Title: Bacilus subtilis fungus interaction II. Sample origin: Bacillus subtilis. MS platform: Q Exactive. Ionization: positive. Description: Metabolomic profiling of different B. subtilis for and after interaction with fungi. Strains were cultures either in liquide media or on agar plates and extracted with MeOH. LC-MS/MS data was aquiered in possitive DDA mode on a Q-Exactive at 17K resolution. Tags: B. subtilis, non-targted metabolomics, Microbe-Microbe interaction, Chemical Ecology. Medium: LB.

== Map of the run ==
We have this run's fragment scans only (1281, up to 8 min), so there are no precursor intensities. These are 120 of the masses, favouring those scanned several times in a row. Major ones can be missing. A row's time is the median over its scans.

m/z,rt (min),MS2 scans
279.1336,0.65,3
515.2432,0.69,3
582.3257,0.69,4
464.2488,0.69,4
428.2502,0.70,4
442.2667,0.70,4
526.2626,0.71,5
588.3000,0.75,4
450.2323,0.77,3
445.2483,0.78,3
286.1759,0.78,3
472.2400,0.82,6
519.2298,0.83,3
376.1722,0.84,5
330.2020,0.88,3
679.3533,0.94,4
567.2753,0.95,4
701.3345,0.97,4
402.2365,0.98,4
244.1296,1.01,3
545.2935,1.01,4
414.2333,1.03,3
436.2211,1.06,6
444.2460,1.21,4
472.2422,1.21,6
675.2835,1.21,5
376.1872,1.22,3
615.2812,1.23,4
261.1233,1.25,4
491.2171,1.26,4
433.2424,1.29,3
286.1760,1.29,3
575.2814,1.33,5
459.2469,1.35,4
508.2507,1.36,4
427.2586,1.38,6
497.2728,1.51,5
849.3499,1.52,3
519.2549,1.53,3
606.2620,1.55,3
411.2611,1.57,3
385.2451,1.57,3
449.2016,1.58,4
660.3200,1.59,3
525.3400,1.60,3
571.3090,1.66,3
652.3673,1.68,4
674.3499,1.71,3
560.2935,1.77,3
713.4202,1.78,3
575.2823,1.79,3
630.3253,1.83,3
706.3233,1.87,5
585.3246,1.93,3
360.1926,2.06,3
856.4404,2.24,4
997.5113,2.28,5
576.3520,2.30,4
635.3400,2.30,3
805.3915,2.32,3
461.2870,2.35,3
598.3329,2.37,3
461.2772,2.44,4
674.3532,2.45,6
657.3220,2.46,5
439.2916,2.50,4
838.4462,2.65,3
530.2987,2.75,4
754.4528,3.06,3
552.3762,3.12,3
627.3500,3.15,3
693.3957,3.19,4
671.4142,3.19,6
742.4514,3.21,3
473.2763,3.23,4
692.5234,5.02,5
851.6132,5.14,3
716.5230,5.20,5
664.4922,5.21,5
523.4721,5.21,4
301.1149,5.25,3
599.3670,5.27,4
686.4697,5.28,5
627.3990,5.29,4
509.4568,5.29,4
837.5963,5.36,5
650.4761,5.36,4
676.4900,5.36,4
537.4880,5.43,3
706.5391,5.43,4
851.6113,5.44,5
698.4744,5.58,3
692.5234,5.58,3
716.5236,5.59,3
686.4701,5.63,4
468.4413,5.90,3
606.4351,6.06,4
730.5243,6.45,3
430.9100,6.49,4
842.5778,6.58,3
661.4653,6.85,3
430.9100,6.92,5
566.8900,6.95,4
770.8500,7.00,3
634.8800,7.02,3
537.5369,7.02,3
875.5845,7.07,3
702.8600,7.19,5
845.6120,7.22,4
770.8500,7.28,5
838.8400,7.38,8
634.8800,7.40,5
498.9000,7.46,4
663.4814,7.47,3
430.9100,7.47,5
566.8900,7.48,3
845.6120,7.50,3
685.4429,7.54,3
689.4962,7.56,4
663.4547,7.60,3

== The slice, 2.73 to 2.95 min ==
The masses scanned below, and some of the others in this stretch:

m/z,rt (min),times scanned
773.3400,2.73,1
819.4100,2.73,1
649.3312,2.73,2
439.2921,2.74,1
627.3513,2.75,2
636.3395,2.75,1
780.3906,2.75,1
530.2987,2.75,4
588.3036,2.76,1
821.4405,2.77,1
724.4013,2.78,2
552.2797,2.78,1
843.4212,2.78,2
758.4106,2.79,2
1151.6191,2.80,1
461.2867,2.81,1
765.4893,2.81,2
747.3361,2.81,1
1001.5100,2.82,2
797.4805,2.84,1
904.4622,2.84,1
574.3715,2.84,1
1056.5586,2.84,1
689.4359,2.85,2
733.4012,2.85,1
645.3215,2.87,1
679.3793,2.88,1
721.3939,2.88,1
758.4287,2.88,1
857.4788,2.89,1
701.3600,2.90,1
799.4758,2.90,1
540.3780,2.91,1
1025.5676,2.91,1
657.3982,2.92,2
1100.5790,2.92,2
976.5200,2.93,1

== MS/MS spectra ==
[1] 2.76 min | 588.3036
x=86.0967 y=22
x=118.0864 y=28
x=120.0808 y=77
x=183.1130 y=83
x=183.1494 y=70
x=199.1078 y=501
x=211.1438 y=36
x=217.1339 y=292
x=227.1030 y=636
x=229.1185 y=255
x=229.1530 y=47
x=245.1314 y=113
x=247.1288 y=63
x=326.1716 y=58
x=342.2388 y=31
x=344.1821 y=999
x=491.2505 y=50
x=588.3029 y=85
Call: C29H42N5O8+; most likely C29H41N5O8 as [M+H]+. No structure assigned. Estimated probability 0.98. Likely class: Polypeptides.
Chance of each structure for C29H41N5O8 [M+H]+: 18% CC(C)C(NC(=O)C(CCC(=O)O)NC(=O)C1CCCN1C(=O)C(Cc1ccccc1)NC(=O)C1CCCN1)C(=O)O (in silico); 3% CC(C)C(NC(=O)C(CCC(=O)O)NC(=O)C1CCCN1C(=O)C1CCCN1C(=O)C(N)Cc1ccccc1)C(=O)O (in silico); 79% none of these
Fragment ions: m/z 120.0808 C8H10N+; m/z 183.1130 C9H15N2O2+; m/z 183.1494 C10H19N2O+; m/z 199.1078 C9H15N2O3+; m/z 217.1339 C13H17N2O+; m/z 227.1030 C10H15N2O4+; m/z 229.1185 C10H17N2O4+; m/z 247.1288 C10H19N2O5+; m/z 326.1716 C15H24N3O5+; m/z 344.1821 C15H26N3O6+; m/z 491.2505 C24H35N4O7+ (loss of C5H7NO); m/z 588.3029 C29H42N5O8+ precursor

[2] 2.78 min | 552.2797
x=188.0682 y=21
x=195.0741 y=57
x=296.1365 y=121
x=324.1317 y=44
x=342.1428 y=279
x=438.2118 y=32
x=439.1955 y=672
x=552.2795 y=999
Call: [M+Na]+ of C27H39N5O6; a weak lead is CC(C)CC(NC(=O)C1CCCN1C(=O)C(Cc1ccccc1)NC(=O)C1CCCN1C(=O)CN)C(=O)O or something close to it. Estimated probability 0.52. Likely class: Polypeptides.
Fragment ions: m/z 195.0741 C7H12N2NaO3+; m/z 342.1428 C16H21N3NaO4+; m/z 438.2118 C21H29N5NaO4+ (loss of C6H10O2); m/z 439.1955 C21H28N4NaO5+ (loss of C6H11NO); m/z 552.2795 C27H39N5NaO6+ precursor

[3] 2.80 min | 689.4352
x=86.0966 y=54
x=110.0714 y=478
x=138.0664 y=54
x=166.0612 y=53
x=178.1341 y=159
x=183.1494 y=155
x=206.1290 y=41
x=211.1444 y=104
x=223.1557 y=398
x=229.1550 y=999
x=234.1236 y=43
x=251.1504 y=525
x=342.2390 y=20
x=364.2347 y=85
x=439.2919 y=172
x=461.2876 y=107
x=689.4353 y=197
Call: [M+H]+ of C34H56N8O7; a weak lead is CC(C)CC(N)C(=O)NC(Cc1cnc[nH]1)C(=O)NC(CC(C)C)C(=O)N1CCCC1C(=O)NC(CC(C)C)C(=O)N1CCCC1C(=O)O or something close to it. Estimated probability 0.52. Likely class: Polypeptides.
Chance of each structure for C34H56N8O7 [M+H]+: 37% CC(C)CC(N)C(=O)NC(Cc1cnc[nH]1)C(=O)NC(CC(C)C)C(=O)N1CCCC1C(=O)NC(CC(C)C)C(=O)N1CCCC1C(=O)O; 63% none of these
Fragment ions: m/z 86.0966 C5H12N+; m/z 110.0714 C5H8N3+; m/z 138.0664 C6H8N3O+; m/z 166.0612 C7H8N3O2+; m/z 178.1341 C10H16N3+; m/z 183.1494 C10H19N2O+; m/z 206.1290 C11H16N3O+; m/z 211.1444 C11H19N2O2+; m/z 223.1557 C11H19N4O+; m/z 229.1550 C11H21N2O3+; m/z 234.1236 C12H16N3O2+; m/z 251.1504 C12H19N4O2+; m/z 461.2876 C23H37N6O4+; m/z 689.4353 C34H57N8O7+ precursor

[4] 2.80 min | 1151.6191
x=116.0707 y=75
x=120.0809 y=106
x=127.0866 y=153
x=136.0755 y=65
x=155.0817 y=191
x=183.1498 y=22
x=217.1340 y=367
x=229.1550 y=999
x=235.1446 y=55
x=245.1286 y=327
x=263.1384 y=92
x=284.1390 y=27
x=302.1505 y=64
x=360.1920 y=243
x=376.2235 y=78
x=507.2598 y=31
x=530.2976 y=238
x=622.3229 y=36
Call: Low-mass fragments fit 155.0817 C7H11N2O2+, 127.0866 C6H11N2O+, 120.0809 C8H10N+, 116.0707 C5H10NO2+.

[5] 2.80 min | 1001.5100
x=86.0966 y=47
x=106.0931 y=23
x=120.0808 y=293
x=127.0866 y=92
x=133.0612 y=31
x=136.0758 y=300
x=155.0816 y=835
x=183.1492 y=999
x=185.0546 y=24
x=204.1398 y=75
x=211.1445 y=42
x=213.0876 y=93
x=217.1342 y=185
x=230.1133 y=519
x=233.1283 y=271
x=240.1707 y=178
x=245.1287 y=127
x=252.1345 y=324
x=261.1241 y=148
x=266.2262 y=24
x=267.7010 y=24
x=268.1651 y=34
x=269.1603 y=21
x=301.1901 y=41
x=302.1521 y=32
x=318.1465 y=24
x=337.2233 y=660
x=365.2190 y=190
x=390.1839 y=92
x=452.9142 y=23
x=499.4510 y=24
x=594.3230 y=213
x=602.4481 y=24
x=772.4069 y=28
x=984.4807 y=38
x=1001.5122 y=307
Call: [M+H]+ of C50H68N10O12; a weak lead is CCC(C)C(NC(=O)C1CCCN1C(=O)CNC(=O)C1CCCN1C(=O)C(Cc1ccccc1)NC(=O)C1CCCN1C(=O)C(N)Cc1ccc(O)cc1)C(=O)N1CCCC1C(=O)NC(CC(N)=O)C(=O)O or something close to it. Estimated probability 0.52.
Chance of each structure for C50H68N10O12 [M+H]+: 39% CCC(C)C(NC(=O)C1CCCN1C(=O)CNC(=O)C1CCCN1C(=O)C(Cc1ccccc1)NC(=O)C1CCCN1C(=O)C(N)Cc1ccc(O)cc1)C(=O)N1CCCC1C(=O)NC(CC(N)=O)C(=O)O; 61% none of these
Fragment ions: m/z 86.0966 C5H12N+; m/z 120.0808 C8H10N+; m/z 127.0866 C6H11N2O+; m/z 136.0758 C8H10NO+; m/z 155.0816 C7H11N2O2+; m/z 183.1492 C10H19N2O+; m/z 211.1445 C11H19N2O2+; m/z 217.1342 C13H17N2O+; m/z 230.1133 C9H16N3O4+; m/z 233.1283 C13H17N2O2+; m/z 240.1707 C12H22N3O2+; m/z 245.1287 C14H17N2O2+; m/z 252.1345 C12H18N3O3+; m/z 261.1241 C14H17N2O3+; m/z 1001.5122 C50H69N10O12+ precursor

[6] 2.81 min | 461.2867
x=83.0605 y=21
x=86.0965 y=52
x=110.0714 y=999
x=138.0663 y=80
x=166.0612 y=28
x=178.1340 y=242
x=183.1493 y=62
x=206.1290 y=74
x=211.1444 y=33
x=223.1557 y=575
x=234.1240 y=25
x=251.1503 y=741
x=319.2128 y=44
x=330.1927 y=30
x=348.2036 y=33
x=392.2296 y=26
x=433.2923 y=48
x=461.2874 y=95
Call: Low-mass fragments fit 138.0663 C6H8N3O+, 110.0714 C5H8N3+, 86.0965 C5H12N+. Possible markers: 110.0714 (histidine immonium).

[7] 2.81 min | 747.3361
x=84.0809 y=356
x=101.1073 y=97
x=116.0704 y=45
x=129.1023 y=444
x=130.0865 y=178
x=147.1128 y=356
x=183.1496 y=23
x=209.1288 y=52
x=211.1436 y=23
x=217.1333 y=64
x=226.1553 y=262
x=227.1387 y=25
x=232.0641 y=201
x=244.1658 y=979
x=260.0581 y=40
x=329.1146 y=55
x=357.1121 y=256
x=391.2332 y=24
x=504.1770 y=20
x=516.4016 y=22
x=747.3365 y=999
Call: Low-mass fragments fit 147.1128 C6H15N2O2+, 130.0865 C6H12NO2+, 129.1023 C6H13N2O+, 101.1073 C5H13N2+, 84.0809 C5H10N+. Possible markers: 84.0809 (lysine or pipecolate immonium).

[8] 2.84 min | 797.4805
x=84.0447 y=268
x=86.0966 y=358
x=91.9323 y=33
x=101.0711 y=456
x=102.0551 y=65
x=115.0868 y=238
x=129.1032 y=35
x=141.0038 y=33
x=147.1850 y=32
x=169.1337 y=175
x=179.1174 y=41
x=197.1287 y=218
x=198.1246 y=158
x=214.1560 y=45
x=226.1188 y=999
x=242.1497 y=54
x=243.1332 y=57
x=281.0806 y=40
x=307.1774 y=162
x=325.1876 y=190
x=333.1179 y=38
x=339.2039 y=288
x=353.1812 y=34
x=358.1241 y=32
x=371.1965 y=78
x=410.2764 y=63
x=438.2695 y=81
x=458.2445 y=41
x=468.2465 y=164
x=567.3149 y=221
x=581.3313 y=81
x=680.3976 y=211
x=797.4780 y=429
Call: Best ion formula, uncertain: C37H65N8O11+. Estimated probability 0.61.
Fragment ions: m/z 84.0447 C4H6NO+; m/z 86.0966 C5H12N+; m/z 101.0711 C4H9N2O+; m/z 102.0551 C4H8NO2+; m/z 115.0868 C5H11N2O+; m/z 169.1337 C9H17N2O+; m/z 179.1174 C10H15N2O+; m/z 197.1287 C10H17N2O2+; m/z 198.1246 C9H16N3O2+; m/z 214.1560 C10H20N3O2+; m/z 226.1188 C10H16N3O3+; m/z 242.1497 C11H20N3O3+; m/z 243.1332 C11H19N2O4+; m/z 307.1774 C15H23N4O3+; m/z 371.1965 C21H27N2O4+; m/z 680.3976 C32H54N7O9+ (loss of C5H11NO2); m/z 797.4780 C37H65N8O11+ precursor

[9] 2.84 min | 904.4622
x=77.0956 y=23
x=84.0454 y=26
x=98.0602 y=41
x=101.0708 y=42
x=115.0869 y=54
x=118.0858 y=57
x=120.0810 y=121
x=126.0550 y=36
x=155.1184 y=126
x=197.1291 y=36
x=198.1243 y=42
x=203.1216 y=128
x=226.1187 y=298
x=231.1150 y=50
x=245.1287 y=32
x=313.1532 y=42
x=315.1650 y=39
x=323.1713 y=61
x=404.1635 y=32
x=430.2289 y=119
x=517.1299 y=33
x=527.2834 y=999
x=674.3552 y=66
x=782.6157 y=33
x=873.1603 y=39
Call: C42H66N9O11S+; most likely C42H65N9O11S as [M+H]+. No structure assigned. Estimated probability 0.74.
Chance of each structure for C42H65N9O11S [M+H]+: 10% CSCCC(NC(=O)C(N)C(C)C)C(=O)NC(Cc1ccccc1)C(=O)N1CCCC1C(=O)N1CCCC1C(=O)NC(CCC(N)=O)C(=O)NC(CO)C(=O)NC(C(=O)O)C(C)C (in silico); 3% CSCCC(N)C(=O)NC(C(=O)NC(Cc1ccccc1)C(=O)N1CCCC1C(=O)N1CCCC1C(=O)NC(CCC(N)=O)C(=O)NC(CO)C(=O)NC(C(=O)O)C(C)C)C(C)C (in silico); 87% none of these
Fragment ions: m/z 98.0602 C5H8NO+; m/z 101.0708 C4H9N2O+; m/z 115.0869 C5H11N2O+; m/z 118.0858 C5H12NO2+; m/z 120.0810 C8H10N+; m/z 155.1184 C8H15N2O+; m/z 203.1216 C9H19N2OS+

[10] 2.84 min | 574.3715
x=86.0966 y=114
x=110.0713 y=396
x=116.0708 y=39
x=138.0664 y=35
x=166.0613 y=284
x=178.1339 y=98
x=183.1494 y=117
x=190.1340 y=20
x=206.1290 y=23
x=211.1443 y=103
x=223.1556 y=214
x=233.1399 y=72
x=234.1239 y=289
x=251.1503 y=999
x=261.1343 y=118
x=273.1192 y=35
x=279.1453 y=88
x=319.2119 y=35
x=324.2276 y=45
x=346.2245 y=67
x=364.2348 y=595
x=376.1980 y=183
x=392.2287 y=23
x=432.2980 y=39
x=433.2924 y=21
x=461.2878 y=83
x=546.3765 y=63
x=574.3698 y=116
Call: C29H48N7O5+; most likely C29H47N7O5 as [M+H]+. No structure assigned. Estimated probability 0.90. Likely class: Carboxylic acids and derivatives.
Fragment ions: m/z 86.0966 C5H12N+; m/z 110.0713 C5H8N3+; m/z 166.0613 C7H8N3O2+; m/z 178.1339 C10H16N3+; m/z 183.1494 C10H19N2O+; m/z 211.1443 C11H19N2O2+; m/z 223.1556 C11H19N4O+; m/z 233.1399 C12H17N4O+; m/z 234.1239 C12H16N3O2+; m/z 251.1503 C12H19N4O2+; m/z 261.1343 C13H17N4O2+; m/z 279.1453 C13H19N4O3+; m/z 324.2276 C17H30N3O3+; m/z 346.2245 C18H28N5O2+; m/z 364.2348 C18H30N5O3+; m/z 376.1980 C18H26N5O4+ (loss of C11H22N2O); m/z 461.2878 C23H37N6O4+ (loss of C6H11NO); m/z 546.3765 C28H48N7O4+ (loss of CO); m/z 574.3698 C29H48N7O5+ precursor

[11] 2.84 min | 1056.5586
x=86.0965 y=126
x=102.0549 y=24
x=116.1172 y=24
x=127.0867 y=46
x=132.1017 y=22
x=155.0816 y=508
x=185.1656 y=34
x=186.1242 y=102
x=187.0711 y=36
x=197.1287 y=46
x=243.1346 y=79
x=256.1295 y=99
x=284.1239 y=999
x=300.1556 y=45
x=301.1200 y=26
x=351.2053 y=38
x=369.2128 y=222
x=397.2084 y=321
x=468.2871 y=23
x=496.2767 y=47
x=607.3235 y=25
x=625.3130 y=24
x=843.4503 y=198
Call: Low-mass fragments fit 155.0816 C7H11N2O2+, 86.0965 C5H12N+.

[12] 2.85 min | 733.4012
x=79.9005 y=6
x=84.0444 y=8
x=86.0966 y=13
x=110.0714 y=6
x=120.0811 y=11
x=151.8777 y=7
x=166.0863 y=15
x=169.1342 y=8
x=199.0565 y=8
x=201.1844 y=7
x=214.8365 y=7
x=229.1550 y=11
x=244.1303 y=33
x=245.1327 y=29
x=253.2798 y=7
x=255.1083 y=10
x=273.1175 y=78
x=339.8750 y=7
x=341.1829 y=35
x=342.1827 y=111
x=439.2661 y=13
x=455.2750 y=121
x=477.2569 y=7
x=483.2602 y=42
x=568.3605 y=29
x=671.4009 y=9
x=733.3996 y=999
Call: Elutes with scan 3, and the two masses fit one molecule, C34H56N8O7, as [M+H]+ there and [M+2Na-H]+ here. From this scan alone: Low-mass fragments fit 169.1342 C9H17N2O+, 120.0811 C8H10N+, 110.0714 C5H8N3+, 86.0966 C5H12N+, 84.0444 C4H6NO+.

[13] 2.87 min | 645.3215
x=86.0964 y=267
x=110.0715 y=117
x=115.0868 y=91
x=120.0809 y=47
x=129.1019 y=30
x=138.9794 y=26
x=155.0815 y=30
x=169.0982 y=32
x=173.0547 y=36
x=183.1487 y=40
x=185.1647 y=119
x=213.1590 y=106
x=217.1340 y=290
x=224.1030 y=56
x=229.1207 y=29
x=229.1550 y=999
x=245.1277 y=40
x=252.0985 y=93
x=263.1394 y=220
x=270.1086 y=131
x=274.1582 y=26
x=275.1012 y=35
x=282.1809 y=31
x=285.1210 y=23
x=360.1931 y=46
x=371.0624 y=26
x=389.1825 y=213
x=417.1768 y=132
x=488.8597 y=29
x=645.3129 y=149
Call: Low-mass fragments fit 115.0868 C5H11N2O+, 110.0715 C5H8N3+, 86.0964 C5H12N+. Possible markers: 86.0964 (leucine or isoleucine immonium).

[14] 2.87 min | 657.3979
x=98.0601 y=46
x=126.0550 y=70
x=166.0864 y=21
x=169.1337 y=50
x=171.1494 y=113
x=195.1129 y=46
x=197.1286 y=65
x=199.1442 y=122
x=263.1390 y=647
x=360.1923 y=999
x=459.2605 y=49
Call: [M+H]+ of C34H52N6O7; probably CC(C)C(N)C(=O)NC(C(=O)NC(C(=O)N1CCCC1C(=O)N1CCCC1C(=O)NC(Cc1ccccc1)C(=O)O)C(C)C)C(C)C or a near isomer. Estimated probability 0.72. Likely class: Polypeptides.
Fragment ions: m/z 98.0601 C5H8NO+; m/z 126.0550 C6H8NO2+; m/z 169.1337 C9H17N2O+; m/z 171.1494 C9H19N2O+; m/z 195.1129 C10H15N2O2+; m/z 197.1286 C10H17N2O2+; m/z 199.1442 C10H19N2O2+; m/z 263.1390 C14H19N2O3+; m/z 360.1923 C19H26N3O4+; m/z 459.2605 C24H35N4O5+ (loss of C10H18N2O2)

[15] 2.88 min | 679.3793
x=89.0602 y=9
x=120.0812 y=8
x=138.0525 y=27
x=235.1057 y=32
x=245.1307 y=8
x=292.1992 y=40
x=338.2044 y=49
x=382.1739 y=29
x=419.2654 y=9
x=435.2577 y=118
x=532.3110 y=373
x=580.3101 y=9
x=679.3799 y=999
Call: Appears at about the same time as scan 14, and the two masses fit one molecule, C34H52N6O7, as [M+H]+ there and [M+Na]+ here. [M+Na]+ of C34H52N6O7; probably CC(C)C(N)C(=O)NC(C(=O)NC(C(=O)N1CCCC1C(=O)N1CCCC1C(=O)NC(Cc1ccccc1)C(=O)O)C(C)C)C(C)C or a near isomer. Estimated probability 0.76. Likely class: Polypeptides.
Fragment ions: m/z 138.0525 C5H9NNaO2+; m/z 235.1057 C10H16N2NaO3+; m/z 679.3799 C34H52N6NaO7+ precursor

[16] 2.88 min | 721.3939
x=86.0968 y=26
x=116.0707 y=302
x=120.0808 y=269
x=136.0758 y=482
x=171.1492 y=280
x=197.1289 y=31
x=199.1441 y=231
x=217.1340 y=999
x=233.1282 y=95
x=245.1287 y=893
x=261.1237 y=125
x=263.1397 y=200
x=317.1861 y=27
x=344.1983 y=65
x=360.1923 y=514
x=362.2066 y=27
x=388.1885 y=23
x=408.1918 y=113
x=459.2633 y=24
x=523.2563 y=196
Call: C38H53N6O8+; most likely C38H52N6O8 as [M+H]+. No structure assigned. Estimated probability 0.97.
Fragment ions: m/z 116.0707 C5H10NO2+; m/z 120.0808 C8H10N+; m/z 136.0758 C8H10NO+; m/z 171.1492 C9H19N2O+; m/z 199.1441 C10H19N2O2+; m/z 217.1340 C13H17N2O+; m/z 233.1282 C13H17N2O2+; m/z 245.1287 C14H17N2O2+; m/z 261.1237 C14H17N2O3+; m/z 263.1397 C14H19N2O3+; m/z 360.1923 C19H26N3O4+; m/z 408.1918 C23H26N3O4+; m/z 523.2563 C28H35N4O6+ (loss of C10H18N2O2)

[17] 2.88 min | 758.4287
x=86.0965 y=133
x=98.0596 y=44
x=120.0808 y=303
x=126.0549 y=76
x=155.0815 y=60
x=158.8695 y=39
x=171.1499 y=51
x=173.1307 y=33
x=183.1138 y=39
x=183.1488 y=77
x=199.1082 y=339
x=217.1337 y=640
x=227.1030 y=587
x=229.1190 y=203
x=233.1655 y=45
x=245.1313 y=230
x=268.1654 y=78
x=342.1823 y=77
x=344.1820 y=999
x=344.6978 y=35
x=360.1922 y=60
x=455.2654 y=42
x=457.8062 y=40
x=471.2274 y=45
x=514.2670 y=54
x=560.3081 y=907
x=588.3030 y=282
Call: Low-mass fragments fit 171.1499 C9H19N2O+, 155.0815 C7H11N2O2+, 126.0549 C6H8NO2+, 120.0808 C8H10N+, 86.0965 C5H12N+. Possible markers: 120.0808 (phenylalanine immonium).

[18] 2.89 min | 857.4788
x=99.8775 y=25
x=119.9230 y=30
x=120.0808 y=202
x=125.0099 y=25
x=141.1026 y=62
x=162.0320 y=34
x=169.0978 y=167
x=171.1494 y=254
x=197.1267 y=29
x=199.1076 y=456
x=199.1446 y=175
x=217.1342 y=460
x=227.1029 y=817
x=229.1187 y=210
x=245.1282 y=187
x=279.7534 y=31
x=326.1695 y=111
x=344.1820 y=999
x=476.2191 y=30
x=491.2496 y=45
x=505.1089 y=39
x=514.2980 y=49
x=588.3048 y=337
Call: Best ion formula, uncertain: C42H65N8O11+. Estimated probability 0.68.
Chance of each structure for C42H64N8O11 [M+H]+: 11% CC(NC(=O)C(NC(=O)C(N)C(C)C)C(C)C)C(=O)N1CCCC1C(=O)NC(Cc1ccccc1)C(=O)N1CCCC1C(=O)NC(CCC(=O)O)C(=O)NC(C(=O)O)C(C)C (in silico); 89% none of these
Fragment ions: m/z 120.0808 C8H10N+; m/z 141.1026 C7H13N2O+; m/z 169.0978 C8H13N2O2+; m/z 171.1494 C9H19N2O+; m/z 199.1076 C9H15N2O3+; m/z 199.1446 C10H19N2O2+; m/z 217.1342 C13H17N2O+; m/z 227.1029 C10H15N2O4+; m/z 229.1187 C10H17N2O4+; m/z 245.1282 C14H17N2O2+

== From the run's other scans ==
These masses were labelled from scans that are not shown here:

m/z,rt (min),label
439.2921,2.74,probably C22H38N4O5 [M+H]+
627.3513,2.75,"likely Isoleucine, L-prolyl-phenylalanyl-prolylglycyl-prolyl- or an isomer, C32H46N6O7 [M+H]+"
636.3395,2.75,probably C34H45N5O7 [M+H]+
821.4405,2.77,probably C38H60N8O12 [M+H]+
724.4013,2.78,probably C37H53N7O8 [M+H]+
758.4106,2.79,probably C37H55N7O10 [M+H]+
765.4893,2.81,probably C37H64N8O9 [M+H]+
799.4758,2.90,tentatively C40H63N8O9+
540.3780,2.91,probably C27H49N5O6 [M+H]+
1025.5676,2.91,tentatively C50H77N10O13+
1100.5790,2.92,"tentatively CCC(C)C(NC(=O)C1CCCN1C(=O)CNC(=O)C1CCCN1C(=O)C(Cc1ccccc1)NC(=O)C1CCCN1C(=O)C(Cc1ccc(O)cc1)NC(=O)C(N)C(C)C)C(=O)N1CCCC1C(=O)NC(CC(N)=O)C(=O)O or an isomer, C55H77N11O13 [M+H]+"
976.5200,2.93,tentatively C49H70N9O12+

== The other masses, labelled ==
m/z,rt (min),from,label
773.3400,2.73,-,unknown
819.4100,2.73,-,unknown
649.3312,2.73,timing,probably [M+Na]+ of the molecule that gives 627.3513 (C32H46N6O7)
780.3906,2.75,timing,probably [M+Na]+ of the molecule that gives 758.4106 (C37H55N7O10)
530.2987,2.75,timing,probably [M+H]+ of the molecule that gives 552.2797 (C27H39N5O6)
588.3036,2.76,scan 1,probably C29H41N5O8 [M+H]+
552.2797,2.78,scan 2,"tentatively CC(C)CC(NC(=O)C1CCCN1C(=O)C(Cc1ccccc1)NC(=O)C1CCCN1C(=O)CN)C(=O)O or an isomer, C27H39N5O6 [M+Na]+"
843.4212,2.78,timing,probably [M+Na]+ of the molecule that gives 821.4405 (C38H60N8O12)
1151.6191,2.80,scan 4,unknown
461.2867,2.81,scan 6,unknown
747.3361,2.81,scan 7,unknown
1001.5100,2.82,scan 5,"tentatively CCC(C)C(NC(=O)C1CCCN1C(=O)CNC(=O)C1CCCN1C(=O)C(Cc1ccccc1)NC(=O)C1CCCN1C(=O)C(N)Cc1ccc(O)cc1)C(=O)N1CCCC1C(=O)NC(CC(N)=O)C(=O)O or an isomer, C50H68N10O12 [M+H]+"
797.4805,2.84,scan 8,tentatively C37H65N8O11+
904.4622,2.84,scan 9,probably C42H65N9O11S [M+H]+
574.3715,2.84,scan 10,probably C29H47N7O5 [M+H]+
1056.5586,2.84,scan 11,unknown
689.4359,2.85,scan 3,"tentatively CC(C)CC(N)C(=O)NC(Cc1cnc[nH]1)C(=O)NC(CC(C)C)C(=O)N1CCCC1C(=O)NC(CC(C)C)C(=O)N1CCCC1C(=O)O or an isomer, C34H56N8O7 [M+H]+"
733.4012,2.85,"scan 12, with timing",probably [M+2Na-H]+ of the molecule that gives 689.4359 (C34H56N8O7)
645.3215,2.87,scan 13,unknown
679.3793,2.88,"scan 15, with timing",probably [M+Na]+ of the molecule that gives 657.3982 (C34H52N6O7)
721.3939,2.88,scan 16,probably C38H52N6O8 [M+H]+
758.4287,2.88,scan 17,unknown
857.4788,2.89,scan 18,tentatively C42H65N8O11+
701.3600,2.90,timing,probably [M+2Na-H]+ of the molecule that gives 657.3982 (C34H52N6O7)
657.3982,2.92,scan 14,"likely CC(C)C(N)C(=O)NC(C(=O)NC(C(=O)N1CCCC1C(=O)N1CCCC1C(=O)NC(Cc1ccccc1)C(=O)O)C(C)C)C(C)C or an isomer, C34H52N6O7 [M+H]+"

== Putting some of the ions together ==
- At 2.75 min, 2 masses probably come from one molecule, likely Isoleucine, L-prolyl-phenylalanyl-prolylglycyl-prolyl- or an isomer (C32H46N6O7): 627.3513 [M+H]+ and 649.3312 [M+Na]+.
- At 2.77 min, 2 masses probably come from one molecule, C38H60N8O12: 821.4405 [M+H]+ and 843.4212 [M+Na]+.
- At 2.78 min, 2 masses probably come from one molecule, tentatively CC(C)CC(NC(=O)C1CCCN1C(=O)C(Cc1ccccc1)NC(=O)C1CCCN1C(=O)CN)C(=O)O or an isomer (C27H39N5O6): 552.2797 [M+Na]+ and 530.2987 [M+H]+.
- At 2.79 min, 2 masses probably come from one molecule, C37H55N7O10: 758.4106 [M+H]+ and 780.3906 [M+Na]+.
- At 2.85 min, 2 masses probably come from one molecule, tentatively CC(C)CC(N)C(=O)NC(Cc1cnc[nH]1)C(=O)NC(CC(C)C)C(=O)N1CCCC1C(=O)NC(CC(C)C)C(=O)N1CCCC1C(=O)O or an isomer (C34H56N8O7): 689.4359 [M+H]+ and 733.4012 [M+2Na-H]+.
- At 2.92 min, 3 masses probably come from one molecule, likely CC(C)C(N)C(=O)NC(C(=O)NC(C(=O)N1CCCC1C(=O)N1CCCC1C(=O)NC(Cc1ccccc1)C(=O)O)C(C)C)C(C)C or an isomer (C34H52N6O7): 657.3982 [M+H]+, 679.3793 [M+Na]+ and 701.3600 [M+2Na-H]+.